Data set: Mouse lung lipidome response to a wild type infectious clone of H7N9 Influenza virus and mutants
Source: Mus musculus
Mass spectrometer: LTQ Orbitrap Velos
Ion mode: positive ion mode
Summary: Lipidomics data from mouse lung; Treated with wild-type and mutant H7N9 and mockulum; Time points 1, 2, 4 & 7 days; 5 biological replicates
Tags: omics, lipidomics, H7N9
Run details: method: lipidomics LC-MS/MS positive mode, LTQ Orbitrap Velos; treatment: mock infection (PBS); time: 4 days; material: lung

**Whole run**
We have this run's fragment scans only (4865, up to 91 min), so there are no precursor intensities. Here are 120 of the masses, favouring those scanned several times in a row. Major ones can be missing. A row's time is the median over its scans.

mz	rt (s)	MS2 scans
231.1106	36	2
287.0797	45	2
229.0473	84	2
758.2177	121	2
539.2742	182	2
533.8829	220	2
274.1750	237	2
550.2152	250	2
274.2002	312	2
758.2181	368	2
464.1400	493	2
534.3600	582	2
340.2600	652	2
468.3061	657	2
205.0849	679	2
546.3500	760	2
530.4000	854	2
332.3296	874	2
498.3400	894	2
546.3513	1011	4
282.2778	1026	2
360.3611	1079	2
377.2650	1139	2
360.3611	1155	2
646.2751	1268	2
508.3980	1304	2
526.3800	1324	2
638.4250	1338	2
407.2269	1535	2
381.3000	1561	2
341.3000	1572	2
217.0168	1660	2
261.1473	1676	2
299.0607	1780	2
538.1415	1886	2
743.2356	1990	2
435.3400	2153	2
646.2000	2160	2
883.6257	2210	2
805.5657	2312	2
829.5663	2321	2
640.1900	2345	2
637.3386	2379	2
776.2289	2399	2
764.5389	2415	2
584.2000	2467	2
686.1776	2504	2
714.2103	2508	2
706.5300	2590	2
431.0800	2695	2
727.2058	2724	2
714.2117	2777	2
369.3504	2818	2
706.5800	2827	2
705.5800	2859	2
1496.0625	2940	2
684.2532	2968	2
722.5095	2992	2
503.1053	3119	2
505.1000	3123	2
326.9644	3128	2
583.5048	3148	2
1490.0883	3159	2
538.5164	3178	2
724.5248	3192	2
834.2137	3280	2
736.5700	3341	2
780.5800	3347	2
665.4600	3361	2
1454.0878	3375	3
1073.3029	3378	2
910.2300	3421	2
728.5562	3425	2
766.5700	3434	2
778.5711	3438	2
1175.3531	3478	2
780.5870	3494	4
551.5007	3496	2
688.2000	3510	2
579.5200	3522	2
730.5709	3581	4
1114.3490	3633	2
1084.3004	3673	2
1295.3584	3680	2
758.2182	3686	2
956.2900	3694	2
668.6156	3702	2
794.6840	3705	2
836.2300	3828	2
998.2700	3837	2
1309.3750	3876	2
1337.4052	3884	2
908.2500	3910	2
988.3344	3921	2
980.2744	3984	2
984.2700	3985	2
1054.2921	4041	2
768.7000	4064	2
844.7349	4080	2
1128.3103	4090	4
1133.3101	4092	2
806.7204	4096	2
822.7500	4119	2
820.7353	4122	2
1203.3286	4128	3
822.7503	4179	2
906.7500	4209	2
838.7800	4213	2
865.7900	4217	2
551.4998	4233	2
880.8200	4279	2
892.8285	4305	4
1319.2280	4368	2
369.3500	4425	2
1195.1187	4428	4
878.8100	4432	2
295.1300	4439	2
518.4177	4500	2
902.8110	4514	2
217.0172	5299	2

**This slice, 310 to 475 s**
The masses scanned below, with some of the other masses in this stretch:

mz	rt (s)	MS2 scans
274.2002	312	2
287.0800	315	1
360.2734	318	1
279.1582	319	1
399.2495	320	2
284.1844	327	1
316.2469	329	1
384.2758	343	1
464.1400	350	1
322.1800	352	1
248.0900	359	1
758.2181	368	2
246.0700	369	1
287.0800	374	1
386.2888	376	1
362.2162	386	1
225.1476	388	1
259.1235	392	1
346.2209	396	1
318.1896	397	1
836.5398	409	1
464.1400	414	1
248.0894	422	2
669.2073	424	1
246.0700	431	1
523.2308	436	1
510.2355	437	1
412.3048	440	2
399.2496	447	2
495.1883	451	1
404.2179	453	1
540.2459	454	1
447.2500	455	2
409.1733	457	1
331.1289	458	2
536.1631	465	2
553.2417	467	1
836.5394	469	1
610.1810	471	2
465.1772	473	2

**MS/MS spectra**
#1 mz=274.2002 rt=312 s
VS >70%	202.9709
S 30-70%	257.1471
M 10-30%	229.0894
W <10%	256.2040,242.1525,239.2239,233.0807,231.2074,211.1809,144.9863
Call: Best ion formula, uncertain: C14H28NO4+. A better scan would help confirm this. Some main peaks are unassigned, so the spectrum may be mixed.

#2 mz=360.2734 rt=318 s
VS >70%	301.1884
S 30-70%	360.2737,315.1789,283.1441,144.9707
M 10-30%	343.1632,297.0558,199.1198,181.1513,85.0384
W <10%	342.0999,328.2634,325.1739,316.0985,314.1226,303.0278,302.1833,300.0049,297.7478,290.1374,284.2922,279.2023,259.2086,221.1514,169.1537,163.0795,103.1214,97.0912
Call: Best ion formula, uncertain: C19H38NO5+. A better scan would help confirm this.

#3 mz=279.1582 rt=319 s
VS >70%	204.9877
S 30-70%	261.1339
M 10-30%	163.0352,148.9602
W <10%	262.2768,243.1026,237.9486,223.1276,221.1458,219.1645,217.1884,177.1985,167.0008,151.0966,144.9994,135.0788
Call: Composition C16H23O4+; not identified further. A better scan would help confirm this. Some main peaks are unassigned, so the spectrum may be mixed.

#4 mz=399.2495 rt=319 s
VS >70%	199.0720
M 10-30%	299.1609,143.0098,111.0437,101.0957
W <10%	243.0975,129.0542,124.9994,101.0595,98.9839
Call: Level 3: C18H39O7P | [M+H]+ | Tri(butoxyethyl)phosphate or isomer | CCCCOCCOP(=O)(OCCOCCCC)OCCOCCCC.
Assigned peaks: 98.9839 H4O4P+; 101.0957 C6H13O+; 124.9994 C2H6O4P+; 143.0098 C2H8O5P+; 199.0720 C6H16O5P+; 243.0975 C8H20O6P+; 299.1609 C12H28O6P+

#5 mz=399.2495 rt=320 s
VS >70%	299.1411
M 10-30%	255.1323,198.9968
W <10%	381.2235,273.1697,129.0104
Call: Composition C18H40O7P+; not identified further. A better scan would help confirm this. Some main peaks are unassigned, so the spectrum may be mixed.

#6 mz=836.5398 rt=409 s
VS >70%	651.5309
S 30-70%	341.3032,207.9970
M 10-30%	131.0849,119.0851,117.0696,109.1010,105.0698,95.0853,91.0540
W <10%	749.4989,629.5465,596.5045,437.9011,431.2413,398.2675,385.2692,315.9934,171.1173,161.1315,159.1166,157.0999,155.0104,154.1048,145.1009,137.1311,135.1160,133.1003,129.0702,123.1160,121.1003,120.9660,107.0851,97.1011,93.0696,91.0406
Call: [M+H]+ of PS 40:6, C46H78NO10P (rule-based lipid annotation).
Assigned peaks: 91.0540 C7H7+; 93.0696 C7H9+; 95.0853 C7H11+; 97.1011 C7H13+; 105.0698 C8H9+; 107.0851 C8H11+; 109.1010 C8H13+; 117.0696 C9H9+; 119.0851 C9H11+; 121.1003 C9H13+; 123.1160 C9H15+; 129.0702 C10H9+; 131.0849 C10H11+; 133.1003 C10H13+; 137.1311 C10H17+; 145.1009 C11H13+; 155.0104 C3H8O5P+; 157.0999 C12H13+; 159.1166 C12H15+; 161.1315 C12H17+; 341.3032 C21H41O3+; 385.2692 C18H42O6P+; 398.2675 C25H36NO3+; 629.5465 C41H73O4+

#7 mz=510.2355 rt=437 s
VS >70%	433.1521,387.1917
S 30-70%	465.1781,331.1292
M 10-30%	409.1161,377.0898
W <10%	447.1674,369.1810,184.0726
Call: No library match. Ranked ion formulas (unconfirmed): C31H32N3O4+, score 0.24. Neutral losses: C2H7N to 465.1781.

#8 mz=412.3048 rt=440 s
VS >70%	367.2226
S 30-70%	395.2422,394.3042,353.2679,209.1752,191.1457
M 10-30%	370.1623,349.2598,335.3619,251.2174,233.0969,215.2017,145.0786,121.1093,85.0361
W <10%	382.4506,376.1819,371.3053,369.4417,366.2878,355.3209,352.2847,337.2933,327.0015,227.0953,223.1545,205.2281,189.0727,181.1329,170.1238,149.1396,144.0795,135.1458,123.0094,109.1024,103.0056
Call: Best ion formula, uncertain: C23H42NO5+. A better scan would help confirm this. Some main peaks are unassigned, so the spectrum may be mixed.

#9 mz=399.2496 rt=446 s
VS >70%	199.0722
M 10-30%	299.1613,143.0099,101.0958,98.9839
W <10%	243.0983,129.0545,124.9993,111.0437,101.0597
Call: Tentative: Tri(butoxyethyl)phosphate (C18H39O7P, [M+H]+), O(CCOCCCC)P(=O)(OCCOCCCC)OCCOCCCC, or a close isomer. Class: Organic acids and derivatives > Organic phosphoric acids and derivatives.
Assigned peaks: 124.9993 C2H6O4P+; 143.0099 C2H8O5P+; 199.0722 C6H16O5P+; 243.0983 C8H20O6P+; 299.1613 C12H28O6P+

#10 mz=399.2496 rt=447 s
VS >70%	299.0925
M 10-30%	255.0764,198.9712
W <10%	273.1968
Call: Composition C18H40O7P+; not identified further. A better scan would help confirm this. Some main peaks are unassigned, so the spectrum may be mixed.

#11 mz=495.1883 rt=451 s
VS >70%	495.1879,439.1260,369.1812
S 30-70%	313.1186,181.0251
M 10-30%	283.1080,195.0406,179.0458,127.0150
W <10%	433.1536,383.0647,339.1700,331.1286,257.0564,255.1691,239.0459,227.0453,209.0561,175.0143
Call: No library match. Ranked ion formulas (unconfirmed): C21H37O9P2+, score 0.82. The first would be C21H36O9P2 as [M+H]+. Under C21H37O9P2+: assigned product ions: 439.1260 C17H29O9P2+, 383.0647 C13H21O9P2+, 369.1812 C19H30O5P+, 313.1186 C15H22O5P+, 283.1080 C14H20O4P+, 227.0453 C10H12O4P+, 209.0561 C7H14O5P+, 195.0406 C6H12O5P+, 181.0251 C5H10O5P+, 179.0458 C6H12O4P+, 127.0150 C2H8O4P+. Neutral losses: C4H8 to 439.1260.

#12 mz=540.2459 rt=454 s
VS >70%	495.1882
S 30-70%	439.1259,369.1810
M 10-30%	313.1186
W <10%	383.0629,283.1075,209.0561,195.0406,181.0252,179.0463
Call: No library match. Ranked ion formulas (unconfirmed): C28H40NNaO6P+, score 0.13. Neutral losses: C2H7N to 495.1882.

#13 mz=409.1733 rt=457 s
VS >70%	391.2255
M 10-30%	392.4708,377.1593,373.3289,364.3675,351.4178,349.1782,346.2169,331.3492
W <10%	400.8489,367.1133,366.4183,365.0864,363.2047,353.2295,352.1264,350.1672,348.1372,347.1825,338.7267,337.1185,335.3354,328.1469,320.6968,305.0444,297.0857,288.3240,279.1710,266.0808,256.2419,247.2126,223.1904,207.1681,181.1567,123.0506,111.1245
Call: Best ion formula, uncertain: C23H25N2O5+. A better scan would help confirm this. Some main peaks are unassigned, so the spectrum may be mixed.

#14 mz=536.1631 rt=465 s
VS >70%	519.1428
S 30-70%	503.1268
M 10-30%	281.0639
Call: Likely siloxane background ion. A better scan would help confirm this.

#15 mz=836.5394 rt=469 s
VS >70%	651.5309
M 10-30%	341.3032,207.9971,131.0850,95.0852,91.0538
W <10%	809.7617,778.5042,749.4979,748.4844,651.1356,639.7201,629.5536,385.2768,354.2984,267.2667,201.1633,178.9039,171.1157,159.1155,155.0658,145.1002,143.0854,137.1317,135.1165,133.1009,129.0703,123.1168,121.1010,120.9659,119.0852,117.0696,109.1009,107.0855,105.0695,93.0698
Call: Fragments are those of a phosphatidylserine. Mass fits PS 40:6, C46H78NO10P, as [M+H]+.
Assigned peaks: 91.0538 C7H7+; 93.0698 C7H9+; 95.0852 C7H11+; 105.0695 C8H9+; 107.0855 C8H11+; 109.1009 C8H13+; 117.0696 C9H9+; 119.0852 C9H11+; 121.1010 C9H13+; 123.1168 C9H15+; 131.0850 C10H11+; 133.1009 C10H13+; 143.0854 C11H11+; 145.1002 C11H13+; 159.1155 C12H15+; 171.1157 C13H15+; 201.1633 C15H21+; 267.2667 C18H35O+; 341.3032 C21H41O3+; 354.2984 C21H40NO3+

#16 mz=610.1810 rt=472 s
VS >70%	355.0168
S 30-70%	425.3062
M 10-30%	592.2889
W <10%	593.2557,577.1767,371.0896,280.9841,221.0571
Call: Likely siloxane background ion. A better scan would help confirm this.

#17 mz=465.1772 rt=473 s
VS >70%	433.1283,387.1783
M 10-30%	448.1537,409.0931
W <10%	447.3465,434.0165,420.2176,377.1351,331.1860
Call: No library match. Ranked ion formulas (unconfirmed): C21H29N4O6S+, score 0.23.

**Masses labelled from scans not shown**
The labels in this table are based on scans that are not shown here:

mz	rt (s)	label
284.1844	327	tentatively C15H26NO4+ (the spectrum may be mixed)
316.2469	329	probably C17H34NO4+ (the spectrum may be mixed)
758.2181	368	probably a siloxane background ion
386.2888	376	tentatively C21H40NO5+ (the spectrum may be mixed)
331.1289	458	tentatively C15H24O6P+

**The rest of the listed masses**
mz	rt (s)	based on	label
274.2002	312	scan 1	tentatively C14H28NO4+ (the spectrum may be mixed)
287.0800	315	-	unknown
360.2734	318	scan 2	tentatively C19H38NO5+
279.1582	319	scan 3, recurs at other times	probably C16H23O4+ (the spectrum may be mixed) (perhaps background, or a peak's tail)
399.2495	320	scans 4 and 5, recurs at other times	tentatively Tri(butoxyethyl)phosphate or an isomer, C18H39O7P [M+H]+, usually a lab contaminant (perhaps background, or a peak's tail)
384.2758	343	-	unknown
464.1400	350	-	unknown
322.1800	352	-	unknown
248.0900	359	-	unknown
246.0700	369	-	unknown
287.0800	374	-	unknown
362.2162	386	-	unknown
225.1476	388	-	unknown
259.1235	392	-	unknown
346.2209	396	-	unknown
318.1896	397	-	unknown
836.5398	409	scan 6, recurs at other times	PS 40:6, C46H78NO10P [M+H]+ (perhaps background, or a peak's tail)
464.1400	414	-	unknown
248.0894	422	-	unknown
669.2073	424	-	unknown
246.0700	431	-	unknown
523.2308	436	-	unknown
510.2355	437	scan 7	unknown
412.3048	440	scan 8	tentatively C23H42NO5+ (the spectrum may be mixed)
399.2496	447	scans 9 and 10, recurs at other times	tentatively Tri(butoxyethyl)phosphate or an isomer, C18H39O7P [M+H]+, usually a lab contaminant (perhaps background, or a peak's tail)
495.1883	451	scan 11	unknown
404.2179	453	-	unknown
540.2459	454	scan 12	unknown
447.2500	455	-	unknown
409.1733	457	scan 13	tentatively C23H25N2O5+ (the spectrum may be mixed)
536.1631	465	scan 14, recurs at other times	probably a siloxane background ion (perhaps background, or a peak's tail)
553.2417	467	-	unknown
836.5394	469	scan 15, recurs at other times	PS 40:6, C46H78NO10P [M+H]+ (perhaps background, or a peak's tail)
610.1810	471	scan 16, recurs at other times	probably a siloxane background ion (perhaps background, or a peak's tail)
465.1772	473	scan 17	unknown